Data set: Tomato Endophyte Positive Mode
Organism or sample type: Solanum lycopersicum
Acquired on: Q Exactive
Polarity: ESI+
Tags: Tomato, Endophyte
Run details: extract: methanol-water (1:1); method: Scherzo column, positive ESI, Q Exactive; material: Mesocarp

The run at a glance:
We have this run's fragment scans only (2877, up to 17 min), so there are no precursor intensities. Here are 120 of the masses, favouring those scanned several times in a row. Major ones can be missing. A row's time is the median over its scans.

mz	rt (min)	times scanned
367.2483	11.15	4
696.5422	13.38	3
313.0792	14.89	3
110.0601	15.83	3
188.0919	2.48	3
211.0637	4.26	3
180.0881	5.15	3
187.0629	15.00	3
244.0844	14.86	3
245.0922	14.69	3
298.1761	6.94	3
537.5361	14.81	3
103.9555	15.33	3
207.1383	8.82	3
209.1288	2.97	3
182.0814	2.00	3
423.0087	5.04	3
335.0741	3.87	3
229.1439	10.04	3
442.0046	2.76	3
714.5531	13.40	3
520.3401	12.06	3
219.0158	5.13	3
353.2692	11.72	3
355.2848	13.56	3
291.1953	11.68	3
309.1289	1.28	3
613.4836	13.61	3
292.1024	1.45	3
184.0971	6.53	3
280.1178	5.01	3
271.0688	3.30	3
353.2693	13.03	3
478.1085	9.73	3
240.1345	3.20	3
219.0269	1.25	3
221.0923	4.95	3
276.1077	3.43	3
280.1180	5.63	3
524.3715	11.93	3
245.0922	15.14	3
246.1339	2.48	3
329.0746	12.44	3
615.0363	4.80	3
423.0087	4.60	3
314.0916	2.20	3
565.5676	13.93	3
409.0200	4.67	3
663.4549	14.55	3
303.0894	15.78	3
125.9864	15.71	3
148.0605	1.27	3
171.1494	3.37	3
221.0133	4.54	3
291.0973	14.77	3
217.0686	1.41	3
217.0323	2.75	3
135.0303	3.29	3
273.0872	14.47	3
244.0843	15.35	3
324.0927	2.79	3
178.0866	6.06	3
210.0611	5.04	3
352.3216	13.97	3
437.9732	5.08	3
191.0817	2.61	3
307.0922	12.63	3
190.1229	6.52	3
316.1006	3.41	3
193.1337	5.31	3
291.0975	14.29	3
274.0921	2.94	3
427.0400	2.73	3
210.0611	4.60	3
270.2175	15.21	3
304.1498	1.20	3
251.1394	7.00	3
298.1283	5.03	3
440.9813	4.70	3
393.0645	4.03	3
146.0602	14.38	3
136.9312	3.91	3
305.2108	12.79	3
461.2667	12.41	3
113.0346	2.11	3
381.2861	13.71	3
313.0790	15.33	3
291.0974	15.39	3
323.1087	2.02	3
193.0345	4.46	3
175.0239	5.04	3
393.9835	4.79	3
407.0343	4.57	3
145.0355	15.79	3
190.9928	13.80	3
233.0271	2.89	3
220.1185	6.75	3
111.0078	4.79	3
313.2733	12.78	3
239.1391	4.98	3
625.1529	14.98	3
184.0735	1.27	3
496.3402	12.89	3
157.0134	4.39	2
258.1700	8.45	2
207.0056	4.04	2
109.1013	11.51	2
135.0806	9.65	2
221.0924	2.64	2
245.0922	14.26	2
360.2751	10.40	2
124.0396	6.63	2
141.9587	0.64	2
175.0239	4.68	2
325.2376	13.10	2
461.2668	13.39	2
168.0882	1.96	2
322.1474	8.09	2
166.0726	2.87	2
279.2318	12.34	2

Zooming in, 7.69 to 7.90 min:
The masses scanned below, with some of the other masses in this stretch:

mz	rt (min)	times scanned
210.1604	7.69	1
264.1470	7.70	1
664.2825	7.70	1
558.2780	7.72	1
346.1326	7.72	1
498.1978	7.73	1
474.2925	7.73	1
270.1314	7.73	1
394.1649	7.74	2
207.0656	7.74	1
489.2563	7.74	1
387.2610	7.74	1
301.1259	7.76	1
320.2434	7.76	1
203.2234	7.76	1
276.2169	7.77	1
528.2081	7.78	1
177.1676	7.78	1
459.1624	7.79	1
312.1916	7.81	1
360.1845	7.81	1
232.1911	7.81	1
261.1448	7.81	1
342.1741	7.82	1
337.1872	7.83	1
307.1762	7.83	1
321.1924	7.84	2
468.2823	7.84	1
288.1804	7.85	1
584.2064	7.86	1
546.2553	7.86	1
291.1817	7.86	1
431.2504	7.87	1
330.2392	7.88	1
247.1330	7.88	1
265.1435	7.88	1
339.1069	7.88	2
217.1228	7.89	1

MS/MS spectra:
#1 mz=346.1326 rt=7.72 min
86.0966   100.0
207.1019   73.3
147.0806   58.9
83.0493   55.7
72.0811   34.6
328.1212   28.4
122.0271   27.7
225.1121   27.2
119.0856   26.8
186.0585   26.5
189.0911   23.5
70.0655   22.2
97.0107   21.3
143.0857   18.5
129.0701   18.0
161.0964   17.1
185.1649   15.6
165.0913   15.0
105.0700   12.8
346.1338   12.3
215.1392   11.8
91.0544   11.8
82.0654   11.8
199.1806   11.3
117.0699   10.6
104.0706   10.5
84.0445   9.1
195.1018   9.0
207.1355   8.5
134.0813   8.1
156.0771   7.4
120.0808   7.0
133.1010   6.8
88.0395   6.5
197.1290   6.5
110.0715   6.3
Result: C15H24NO6S+; most likely C15H23NO6S as [M+H]+. No structure assigned. A better scan would help confirm this. Estimated probability 0.85.
Peaks:
70.0655 C4H8N+
72.0811 C4H10N+
82.0654 C5H8N+
83.0493 C5H7O+
84.0445 C4H6NO+
86.0966 C5H12N+
88.0395 C3H6NO2+
91.0544 C7H7+
97.0107 C5H5S+
104.0706 C4H10NO2+
105.0700 C8H9+
117.0699 C9H9+
119.0856 C9H11+
120.0808 C8H10N+
122.0271 C3H8NO2S+
129.0701 C10H9+
133.1010 C10H13+
134.0813 C5H12NO3+
143.0857 C11H11+
147.0806 C10H11O+ (C5H13NO5S lost)
161.0964 C11H13O+ (C4H11NO5S lost)
165.0913 C10H13O2+ (C5H11NO4S lost)
186.0585 C8H12NO2S+ (C7H12O4 lost)
189.0911 C12H13O2+
195.1018 C11H15O3+ (C4H9NO3S lost)
207.1019 C12H15O3+ (C3H9NO3S lost)
225.1121 C12H17O4+ (C3H7NO2S lost)
328.1212 C15H22NO5S+ (H2O lost)
346.1338 precursor

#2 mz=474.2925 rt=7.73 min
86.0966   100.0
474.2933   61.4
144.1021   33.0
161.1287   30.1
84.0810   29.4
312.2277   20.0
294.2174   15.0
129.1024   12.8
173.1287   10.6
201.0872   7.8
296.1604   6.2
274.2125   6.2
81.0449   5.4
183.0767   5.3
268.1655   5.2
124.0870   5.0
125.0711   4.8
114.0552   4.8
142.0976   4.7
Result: C21H40N5O7+; most likely C21H39N5O7 as [M+H]+. No structure assigned. Estimated probability 0.85.
Peaks:
81.0449 C4H5N2+
84.0810 C5H10N+
86.0966 C5H12N+
114.0552 C5H8NO2+
124.0870 C6H10N3+
125.0711 C6H9N2O+
129.1024 C6H13N2O+
142.0976 C6H12N3O+
144.1021 C7H14NO2+
161.1287 C7H17N2O2+
173.1287 C8H17N2O2+
183.0767 C8H11N2O3+
201.0872 C8H13N2O4+
268.1655 C13H22N3O3+
274.2125 C13H28N3O3+
294.2174 C16H28N3O2+ (C5H12N2O5 lost)
296.1604 C14H22N3O4+ (C7H18N2O3 lost)
312.2277 C16H30N3O3+ (C5H10N2O4 lost)
474.2933 precursor

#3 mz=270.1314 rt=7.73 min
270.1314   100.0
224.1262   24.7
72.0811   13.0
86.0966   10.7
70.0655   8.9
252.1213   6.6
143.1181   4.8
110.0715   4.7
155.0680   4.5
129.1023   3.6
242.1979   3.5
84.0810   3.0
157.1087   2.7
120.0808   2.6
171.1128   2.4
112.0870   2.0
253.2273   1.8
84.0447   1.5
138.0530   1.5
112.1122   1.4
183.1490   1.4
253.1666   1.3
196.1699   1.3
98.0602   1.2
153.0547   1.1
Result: C11H21NNaO5+; most likely C11H21NO5 as [M+Na]+. No structure assigned. This ion alone may not settle the call. Estimated probability 0.93.
Peaks:
70.0655 C4H8N+
72.0811 C4H10N+ (C7H11NaO5 lost)
84.0447 C4H6NO+ (C7H15NaO4 lost)
84.0810 C5H10N+ (C6H11NaO5 lost)
86.0966 C5H12N+ (C6H9NaO5 lost)
98.0602 C5H8NO+ (C6H13NaO4 lost)
112.1122 C7H14N+ (C4H7NaO5 lost)
120.0808 C8H10N+
138.0530 C5H9NNaO2+ (C6H12O3 lost)
153.0547 C8H9O3+
155.0680 C6H12NaO3+ (C5H9NO2 lost)
224.1262 C10H19NNaO3+ (CH2O2 lost)
252.1213 C11H19NNaO4+ (H2O lost)
270.1314 precursor

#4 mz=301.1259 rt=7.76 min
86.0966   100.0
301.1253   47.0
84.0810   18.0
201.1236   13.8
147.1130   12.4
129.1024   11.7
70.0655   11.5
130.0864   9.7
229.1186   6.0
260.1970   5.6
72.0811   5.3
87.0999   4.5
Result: Ranked ion formulas (unconfirmed): C10H17N6O5+ 0.18. Low-mass fragments fit 147.1130 C6H15N2O2+, 130.0864 C6H12NO2+, 129.1024 C6H13N2O+, 86.0966 C5H12N+, 84.0810 C5H10N+, 72.0811 C4H10N+, 70.0655 C4H8N+. Possible markers: 86.0966 (leucine or isoleucine immonium), 84.0810 (lysine or pipecolate immonium).

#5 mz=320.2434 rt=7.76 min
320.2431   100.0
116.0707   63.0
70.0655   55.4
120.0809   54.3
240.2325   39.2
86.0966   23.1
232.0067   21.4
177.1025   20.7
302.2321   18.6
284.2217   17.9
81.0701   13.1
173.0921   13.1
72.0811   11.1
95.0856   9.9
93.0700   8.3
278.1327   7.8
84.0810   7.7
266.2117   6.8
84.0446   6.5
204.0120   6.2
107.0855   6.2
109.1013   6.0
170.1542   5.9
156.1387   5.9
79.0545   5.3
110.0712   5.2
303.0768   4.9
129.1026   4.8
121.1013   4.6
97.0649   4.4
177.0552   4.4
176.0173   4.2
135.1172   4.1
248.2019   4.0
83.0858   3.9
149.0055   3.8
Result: C16H34NO5+; most likely C16H33NO5 as [M+H]+. No structure assigned. Estimated probability 0.78.
Peaks:
70.0655 C4H8N+
72.0811 C4H10N+
79.0545 C6H7+
81.0701 C6H9+
83.0858 C6H11+
84.0446 C4H6NO+
84.0810 C5H10N+
86.0966 C5H12N+
93.0700 C7H9+
95.0856 C7H11+
97.0649 C6H9O+
107.0855 C8H11+
109.1013 C8H13+
116.0707 C5H10NO2+
120.0809 C8H10N+
121.1013 C9H13+
135.1172 C10H15+
156.1387 C9H18NO+ (C7H16O4 lost)
170.1542 C10H20NO+ (C6H14O4 lost)
240.2325 C15H30NO+ (CH4O4 lost)
248.2019 C16H26NO+
266.2117 C16H28NO2+ (3 H2O lost)
284.2217 C16H30NO3+ (2 H2O lost)
302.2321 C16H32NO4+ (H2O lost)
320.2431 precursor

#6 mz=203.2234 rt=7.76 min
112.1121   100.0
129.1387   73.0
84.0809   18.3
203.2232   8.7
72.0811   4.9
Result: [M+H]+ of C10H26N4: Spermine, NCCCNCCCCNCCCN. Much of the strong signal is not assigned to this ion.

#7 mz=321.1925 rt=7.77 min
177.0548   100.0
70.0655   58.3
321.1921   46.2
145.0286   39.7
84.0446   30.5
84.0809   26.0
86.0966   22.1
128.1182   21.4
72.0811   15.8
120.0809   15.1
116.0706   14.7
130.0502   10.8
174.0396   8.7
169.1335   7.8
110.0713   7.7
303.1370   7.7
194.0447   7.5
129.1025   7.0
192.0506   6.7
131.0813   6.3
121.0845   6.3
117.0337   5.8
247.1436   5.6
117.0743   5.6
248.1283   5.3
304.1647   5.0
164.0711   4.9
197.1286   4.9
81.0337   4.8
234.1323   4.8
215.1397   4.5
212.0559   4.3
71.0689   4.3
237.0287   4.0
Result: C16H25N4O3+; most likely C16H24N4O3 as [M+H]+. No structure assigned. A better scan would help confirm this. Estimated probability 0.87.
Possible structures for C16H24N4O3 [M+H]+ (probability):
COc1cc(C=CC(=O)NCCCCCNC(=N)N)ccc1O (in silico): 13%
CNCCCCN=C(N)NC(=O)C=Cc1ccc(O)c(OC)c1: 4%
none of these: 83%
Peaks:
70.0655 C4H8N+
72.0811 C4H10N+
81.0337 C5H5O+
84.0446 C4H6NO+
84.0809 C5H10N+
86.0966 C5H12N+
110.0713 C5H8N3+
116.0706 C5H10NO2+
117.0337 C8H5O+
120.0809 C8H10N+
128.1182 C6H14N3+ (C10H11NO3 lost)
129.1025 C6H13N2O+ (C10H12N2O2 lost)
130.0502 C5H8NO3+ (C11H17N3 lost)
131.0813 C5H11N2O2+ (C11H14N2O lost)
145.0286 C9H5O2+ (C7H20N4O lost)
164.0711 C9H10NO2+ (C7H15N3O lost)
169.1335 C9H17N2O+ (C7H8N2O2 lost)
177.0548 C10H9O3+ (C6H16N4 lost)
197.1286 C10H17N2O2+ (C6H8N2O lost)
215.1397 C10H19N2O3+ (C6H6N2 lost)
247.1436 C14H19N2O2+ (C2H6N2O lost)
248.1283 C14H18NO3+ (C2H7N3 lost)
304.1647 C16H22N3O3+ (NH3 lost)
321.1921 precursor

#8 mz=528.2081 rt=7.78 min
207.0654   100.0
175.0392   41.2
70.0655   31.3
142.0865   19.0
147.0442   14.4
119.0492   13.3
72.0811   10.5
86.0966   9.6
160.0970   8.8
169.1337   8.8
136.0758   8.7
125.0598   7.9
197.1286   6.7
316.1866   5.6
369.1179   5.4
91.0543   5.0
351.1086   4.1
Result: Composition C24H34NO12+; not identified further. Estimated probability 0.94.
Peaks:
70.0655 C4H8N+
72.0811 C4H10N+
86.0966 C5H12N+
91.0543 C7H7+
119.0492 C8H7O+
125.0598 C7H9O2+
136.0758 C8H10NO+
142.0865 C7H12NO2+
147.0442 C9H7O2+
160.0970 C7H14NO3+
175.0392 C10H7O3+
207.0654 C11H11O4+
351.1086 C17H19O8+ (C7H15NO4 lost)
369.1179 C17H21O9+ (C7H13NO3 lost)

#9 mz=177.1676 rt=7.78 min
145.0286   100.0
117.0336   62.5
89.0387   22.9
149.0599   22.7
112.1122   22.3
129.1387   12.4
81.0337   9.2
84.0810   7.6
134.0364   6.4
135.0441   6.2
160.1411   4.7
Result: Unassigned.

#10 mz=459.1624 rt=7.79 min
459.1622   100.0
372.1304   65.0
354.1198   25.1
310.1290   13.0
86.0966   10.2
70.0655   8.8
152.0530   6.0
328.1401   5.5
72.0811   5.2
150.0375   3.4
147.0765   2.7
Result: Ranked ion formulas (unconfirmed): C20H31N2O6S2+ 0.49. Low-mass fragments fit 86.0966 C5H12N+, 72.0811 C4H10N+, 70.0655 C4H8N+. Possible markers: 86.0966 (leucine or isoleucine immonium).

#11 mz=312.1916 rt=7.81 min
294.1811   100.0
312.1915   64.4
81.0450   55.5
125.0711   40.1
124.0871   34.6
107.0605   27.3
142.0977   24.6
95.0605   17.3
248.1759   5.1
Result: C15H26N3O4+; most likely C15H25N3O4 as [M+H]+. No structure assigned. Estimated probability 0.92.
Possible structures for C15H25N3O4 [M+H]+ (probability):
O=C(O)CCCCCCCC(=O)NC(CO)Cc1cnc[nH]1 (in silico): 22%
none of these: 78%
Peaks:
81.0450 C4H5N2+
95.0605 C5H7N2+
107.0605 C6H7N2+
124.0871 C6H10N3+ (C9H16O4 lost)
125.0711 C6H9N2O+ (C9H17NO3 lost)
142.0977 C6H12N3O+ (C9H14O3 lost)
248.1759 C14H22N3O+ (CH2O2 + H2O lost)
294.1811 C15H24N3O3+ (H2O lost)
312.1915 precursor

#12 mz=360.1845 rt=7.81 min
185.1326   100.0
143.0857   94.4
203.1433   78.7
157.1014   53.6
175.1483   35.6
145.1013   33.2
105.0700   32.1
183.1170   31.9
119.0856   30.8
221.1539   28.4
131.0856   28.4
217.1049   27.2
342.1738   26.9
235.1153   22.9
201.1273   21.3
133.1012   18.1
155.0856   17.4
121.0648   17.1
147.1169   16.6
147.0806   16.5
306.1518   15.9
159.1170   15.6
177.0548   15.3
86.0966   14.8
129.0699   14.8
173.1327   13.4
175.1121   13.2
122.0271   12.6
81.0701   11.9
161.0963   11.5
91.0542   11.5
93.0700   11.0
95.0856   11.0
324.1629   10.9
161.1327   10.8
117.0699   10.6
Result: Ion formula probably C17H30NO5S+. Estimated probability 0.50.
Peaks:
81.0701 C6H9+
86.0966 C5H12N+
91.0542 C7H7+
93.0700 C7H9+
95.0856 C7H11+
105.0700 C8H9+
117.0699 C9H9+
119.0856 C9H11+
121.0648 C8H9O+
122.0271 C3H8NO2S+
129.0699 C10H9+
131.0856 C10H11+
133.1012 C10H13+
143.0857 C11H11+
145.1013 C11H13+
147.0806 C10H11O+
147.1169 C11H15+
155.0856 C12H11+
157.1014 C12H13+
159.1170 C12H15+
161.0963 C11H13O+
161.1327 C12H17+ (C5H13NO5S lost)
173.1327 C13H17+
175.1121 C12H15O+
175.1483 C13H19+ (C4H11NO5S lost)
177.0548 C10H9O3+
183.1170 C14H15+
185.1326 C14H17+
201.1273 C14H17O+
203.1433 C14H19O+
217.1049 C14H17S+
221.1539 C14H21O2+ (C3H9NO3S lost)
235.1153 C14H19OS+
306.1518 C17H24NO2S+ (3 H2O lost)
324.1629 C17H26NO3S+ (2 H2O lost)
342.1738 C17H28NO4S+ (H2O lost)

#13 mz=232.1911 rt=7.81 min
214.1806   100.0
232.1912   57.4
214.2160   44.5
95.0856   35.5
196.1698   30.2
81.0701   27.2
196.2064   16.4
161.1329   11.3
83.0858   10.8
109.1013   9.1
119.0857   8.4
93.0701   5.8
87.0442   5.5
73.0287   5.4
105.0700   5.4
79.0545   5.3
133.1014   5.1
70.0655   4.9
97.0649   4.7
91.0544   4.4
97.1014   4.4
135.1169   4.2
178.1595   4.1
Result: C12H26NO3+; most likely C12H25NO3 as [M+H]+. No structure assigned. Estimated probability 0.77.
Peaks:
70.0655 C4H8N+ (C8H18O3 lost)
73.0287 C3H5O2+ (C9H21NO lost)
79.0545 C6H7+
81.0701 C6H9+
83.0858 C6H11+ (C6H15NO3 lost)
87.0442 C4H7O2+ (C8H19NO lost)
91.0544 C7H7+
93.0701 C7H9+
95.0856 C7H11+
97.0649 C6H9O+
97.1014 C7H13+ (C5H13NO3 lost)
105.0700 C8H9+
109.1013 C8H13+
119.0857 C9H11+
133.1014 C10H13+
135.1169 C10H15+
161.1329 C12H17+
178.1595 C12H20N+ (3 H2O lost)
196.1698 C12H22NO+ (2 H2O lost)
214.1806 C12H24NO2+ (H2O lost)
232.1912 precursor

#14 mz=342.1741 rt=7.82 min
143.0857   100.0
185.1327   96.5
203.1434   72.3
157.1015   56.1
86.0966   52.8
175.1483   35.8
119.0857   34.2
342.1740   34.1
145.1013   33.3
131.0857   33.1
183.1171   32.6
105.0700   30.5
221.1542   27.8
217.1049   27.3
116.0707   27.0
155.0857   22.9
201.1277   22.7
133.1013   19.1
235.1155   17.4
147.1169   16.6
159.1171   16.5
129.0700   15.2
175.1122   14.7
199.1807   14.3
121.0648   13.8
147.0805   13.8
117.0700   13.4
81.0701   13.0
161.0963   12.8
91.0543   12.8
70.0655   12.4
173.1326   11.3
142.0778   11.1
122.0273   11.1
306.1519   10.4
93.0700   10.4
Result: Ion formula probably C17H28NO4S+. Estimated probability 0.54.
Peaks:
70.0655 C4H8N+
81.0701 C6H9+
86.0966 C5H12N+
91.0543 C7H7+
93.0700 C7H9+
105.0700 C8H9+
116.0707 C5H10NO2+
117.0700 C9H9+
119.0857 C9H11+
121.0648 C8H9O+
122.0273 C3H8NO2S+
129.0700 C10H9+
131.0857 C10H11+
133.1013 C10H13+
142.0778 C11H10+•
143.0857 C11H11+
145.1013 C11H13+ (C6H15NO4S lost)
147.0805 C10H11O+ (C7H17NO3S lost)
147.1169 C11H15+ (C6H13NO4S lost)
155.0857 C12H11+
157.1015 C12H13+
159.1171 C12H15+ (C5H13NO4S lost)
161.0963 C11H13O+ (C6H15NO3S lost)
173.1326 C13H17+ (C4H11NO4S lost)
175.1122 C12H15O+ (C5H13NO3S lost)
175.1483 C13H19+ (C4H9NO4S lost)
183.1171 C14H15+
185.1327 C14H17+
201.1277 C14H17O+
203.1434 C14H19O+ (C3H9NO3S lost)
217.1049 C14H17S+
221.1542 C14H21O2+ (C3H7NO2S lost)
235.1155 C14H19OS+ (C3H9NO3 lost)
306.1519 C17H24NO2S+ (2 H2O lost)
342.1740 precursor

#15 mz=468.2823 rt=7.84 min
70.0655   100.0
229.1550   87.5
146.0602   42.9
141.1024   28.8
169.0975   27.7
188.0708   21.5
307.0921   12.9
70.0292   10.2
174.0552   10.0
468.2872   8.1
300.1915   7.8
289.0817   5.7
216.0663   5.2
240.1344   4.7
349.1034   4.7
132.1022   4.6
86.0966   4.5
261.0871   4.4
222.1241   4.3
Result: C22H38N5O6+; most likely C22H37N5O6 as [M+H]+. No structure assigned. Estimated probability 0.95. Class: Polypeptides.
Possible structures for C22H37N5O6 [M+H]+ (probability):
CC(C)CC(NC(=O)C1CCCN1C(=O)C(C)NC(=O)C1CCCN1C(=O)C(C)N)C(=O)O (in silico): 12%
none of these: 88%
Peaks:
70.0292 C3H4NO+
70.0655 C4H8N+
86.0966 C5H12N+
132.1022 C6H14NO2+
141.1024 C7H13N2O+
146.0602 C9H8NO+
169.0975 C8H13N2O2+
174.0552 C10H8NO2+
188.0708 C11H10NO2+
216.0663 C12H10NO3+
222.1241 C11H16N3O2+
229.1550 C11H21N2O3+
240.1344 C11H18N3O3+
300.1915 C14H26N3O4+ (C8H12N2O2 lost)
468.2872 precursor

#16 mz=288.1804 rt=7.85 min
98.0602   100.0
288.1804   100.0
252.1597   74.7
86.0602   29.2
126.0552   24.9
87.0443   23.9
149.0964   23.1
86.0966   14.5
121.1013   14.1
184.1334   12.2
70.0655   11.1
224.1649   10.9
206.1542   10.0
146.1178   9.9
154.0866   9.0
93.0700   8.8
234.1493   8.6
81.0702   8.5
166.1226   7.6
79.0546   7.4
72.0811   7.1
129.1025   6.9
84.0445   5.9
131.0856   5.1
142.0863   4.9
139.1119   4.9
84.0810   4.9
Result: C14H26NO5+; most likely C14H25NO5 as [M+H]+. No structure assigned. Estimated probability 0.88.
Peaks:
70.0655 C4H8N+
72.0811 C4H10N+
79.0546 C6H7+
81.0702 C6H9+
84.0445 C4H6NO+
84.0810 C5H10N+
86.0602 C4H8NO+
86.0966 C5H12N+
87.0443 C4H7O2+
93.0700 C7H9+ (C7H17NO5 lost)
98.0602 C5H8NO+ (C9H18O4 lost)
121.1013 C9H13+ (C5H13NO5 lost)
126.0552 C6H8NO2+ (C8H18O3 lost)
131.0856 C10H11+
139.1119 C9H15O+ (C5H11NO4 lost)
142.0863 C7H12NO2+ (C7H14O3 lost)
146.1178 C7H16NO2+ (C7H10O3 lost)
149.0964 C10H13O+
154.0866 C8H12NO2+ (C6H14O3 lost)
166.1226 C10H16NO+ (C4H10O4 lost)
184.1334 C10H18NO2+ (C4H8O3 lost)
206.1542 C13H20NO+
224.1649 C13H22NO2+ (CH2O2 + H2O lost)
234.1493 C14H20NO2+ (3 H2O lost)
252.1597 C14H22NO3+ (2 H2O lost)
288.1804 precursor

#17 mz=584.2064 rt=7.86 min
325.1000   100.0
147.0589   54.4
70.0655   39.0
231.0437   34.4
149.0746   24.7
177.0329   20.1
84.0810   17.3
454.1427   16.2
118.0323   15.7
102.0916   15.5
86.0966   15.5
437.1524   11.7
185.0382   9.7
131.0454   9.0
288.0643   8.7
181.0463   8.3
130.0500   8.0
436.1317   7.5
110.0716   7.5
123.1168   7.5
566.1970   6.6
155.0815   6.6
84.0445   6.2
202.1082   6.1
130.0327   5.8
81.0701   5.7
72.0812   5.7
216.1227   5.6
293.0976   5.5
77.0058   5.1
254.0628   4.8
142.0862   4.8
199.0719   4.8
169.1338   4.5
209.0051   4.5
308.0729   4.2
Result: C21H38N5O10S2+; most likely C21H37N5O10S2 as [M+H]+. No structure assigned. Estimated probability 0.93.
Possible structures for C21H37N5O10S2 [M+H]+ (probability):
CC(C)(CO)C(O)C(=O)NCCC(=O)NCCSSCC(NC(=O)CCC(N)C(=O)O)C(=O)NCC(=O)O (in silico): 23%
none of these: 77%
Peaks:
70.0655 C4H8N+
72.0812 C4H10N+
77.0058 C2H5OS+
81.0701 C6H9+
84.0445 C4H6NO+
84.0810 C5H10N+
86.0966 C5H12N+
102.0916 C5H12NO+
110.0716 C5H8N3+
118.0323 C4H8NOS+
123.1168 C9H15+
130.0327 C5H8NOS+
130.0500 C5H8NO3+
131.0454 C4H7N2O3+
142.0862 C7H12NO2+
147.0589 C5H11N2OS+
149.0746 C5H13N2OS+
155.0815 C7H11N2O2+
169.1338 C9H17N2O+
199.0719 C8H11N2O4+
216.1227 C10H18NO4+
293.0976 C10H17N2O8+
454.1427 C15H28N5O7S2+ (C6H10O3 lost)
566.1970 C21H36N5O9S2+ (H2O lost)

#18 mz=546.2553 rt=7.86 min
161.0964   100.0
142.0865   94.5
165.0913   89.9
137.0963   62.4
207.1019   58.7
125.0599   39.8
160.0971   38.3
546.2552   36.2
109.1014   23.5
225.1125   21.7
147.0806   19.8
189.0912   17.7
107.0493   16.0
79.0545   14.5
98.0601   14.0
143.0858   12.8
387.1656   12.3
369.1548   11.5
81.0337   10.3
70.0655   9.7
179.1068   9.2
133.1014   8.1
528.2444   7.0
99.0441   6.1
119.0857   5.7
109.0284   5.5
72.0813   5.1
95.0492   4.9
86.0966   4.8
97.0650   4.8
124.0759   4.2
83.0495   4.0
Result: Composition C25H40NO12+; not identified further. Estimated probability 0.92.
Peaks:
70.0655 C4H8N+
72.0813 C4H10N+
79.0545 C6H7+
81.0337 C5H5O+
83.0495 C5H7O+
86.0966 C5H12N+
95.0492 C6H7O+
97.0650 C6H9O+
98.0601 C5H8NO+
99.0441 C5H7O2+
107.0493 C7H7O+
109.0284 C6H5O2+
109.1014 C8H13+
119.0857 C9H11+
124.0759 C7H10NO+
125.0599 C7H9O2+
133.1014 C10H13+
137.0963 C9H13O+
142.0865 C7H12NO2+
143.0858 C11H11+
147.0806 C10H11O+
160.0971 C7H14NO3+
161.0964 C11H13O+
165.0913 C10H13O2+
179.1068 C11H15O2+
189.0912 C12H13O2+
207.1019 C12H15O3+
225.1125 C12H17O4+
369.1548 C18H25O8+ (C7H15NO4 lost)
387.1656 C18H27O9+ (C7H13NO3 lost)
528.2444 C25H38NO11+ (H2O lost)
546.2552 precursor

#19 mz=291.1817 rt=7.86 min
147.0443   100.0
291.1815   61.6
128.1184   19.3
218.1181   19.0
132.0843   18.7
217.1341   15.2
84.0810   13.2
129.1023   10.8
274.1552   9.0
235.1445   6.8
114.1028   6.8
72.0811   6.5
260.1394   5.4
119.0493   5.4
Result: C15H23N4O2+; most likely C15H22N4O2 as [M+H]+. No structure assigned. Estimated probability 0.95. Class: Cinnamic acids and derivatives.
Possible structures for C15H22N4O2 [M+H]+ (probability):
CNC(=N)NCCCCNC(=O)C=Cc1ccc(O)cc1 (in silico): 16%
N=C(N)NCCCCCNC(=O)C=Cc1ccc(O)cc1 (in silico): 3%
none of these: 81%
Peaks:
72.0811 C4H10N+
84.0810 C5H10N+
114.1028 C5H12N3+ (C10H11NO2 lost)
119.0493 C8H7O+ (C7H16N4O lost)
128.1184 C6H14N3+ (C9H9NO2 lost)
129.1023 C6H13N2O+ (C9H10N2O lost)
147.0443 C9H7O2+ (C6H16N4 lost)
217.1341 C13H17N2O+ (C2H6N2O lost)
218.1181 C13H16NO2+ (C2H7N3 lost)
235.1445 C13H19N2O2+ (C2H4N2 lost)
260.1394 C14H18N3O2+ (CH5N lost)
274.1552 C15H20N3O2+ (NH3 lost)
291.1815 precursor

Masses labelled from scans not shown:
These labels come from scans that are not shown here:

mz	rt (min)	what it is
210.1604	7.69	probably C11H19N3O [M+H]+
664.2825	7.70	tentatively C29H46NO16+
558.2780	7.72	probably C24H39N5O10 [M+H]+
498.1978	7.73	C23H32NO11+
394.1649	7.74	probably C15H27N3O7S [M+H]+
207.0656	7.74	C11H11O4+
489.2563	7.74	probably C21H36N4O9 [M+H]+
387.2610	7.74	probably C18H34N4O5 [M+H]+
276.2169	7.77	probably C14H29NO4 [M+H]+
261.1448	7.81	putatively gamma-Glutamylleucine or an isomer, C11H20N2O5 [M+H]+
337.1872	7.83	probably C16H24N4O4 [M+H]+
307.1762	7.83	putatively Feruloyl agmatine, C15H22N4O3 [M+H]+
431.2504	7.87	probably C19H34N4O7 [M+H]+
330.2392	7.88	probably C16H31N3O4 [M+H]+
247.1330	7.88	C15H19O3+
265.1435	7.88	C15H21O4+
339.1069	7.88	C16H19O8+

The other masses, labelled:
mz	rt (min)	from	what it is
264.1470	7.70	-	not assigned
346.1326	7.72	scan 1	probably C15H23NO6S [M+H]+
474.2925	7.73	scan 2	probably C21H39N5O7 [M+H]+
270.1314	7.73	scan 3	probably C11H21NO5 [M+Na]+
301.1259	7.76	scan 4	not assigned
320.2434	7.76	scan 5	probably C16H33NO5 [M+H]+
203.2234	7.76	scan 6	likely Spermine, C10H26N4 [M+H]+ (the spectrum may be mixed)
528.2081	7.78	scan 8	C24H34NO12+
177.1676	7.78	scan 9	not assigned
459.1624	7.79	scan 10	not assigned
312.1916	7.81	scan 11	probably C15H25N3O4 [M+H]+
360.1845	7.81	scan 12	tentatively C17H30NO5S+
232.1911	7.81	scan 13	probably C12H25NO3 [M+H]+
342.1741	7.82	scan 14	tentatively C17H28NO4S+
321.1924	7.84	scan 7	probably C16H24N4O3 [M+H]+
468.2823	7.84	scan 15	probably C22H37N5O6 [M+H]+
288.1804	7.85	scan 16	probably C14H25NO5 [M+H]+
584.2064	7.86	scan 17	probably C21H37N5O10S2 [M+H]+
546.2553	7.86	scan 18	C25H40NO12+
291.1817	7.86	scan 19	probably C15H22N4O2 [M+H]+
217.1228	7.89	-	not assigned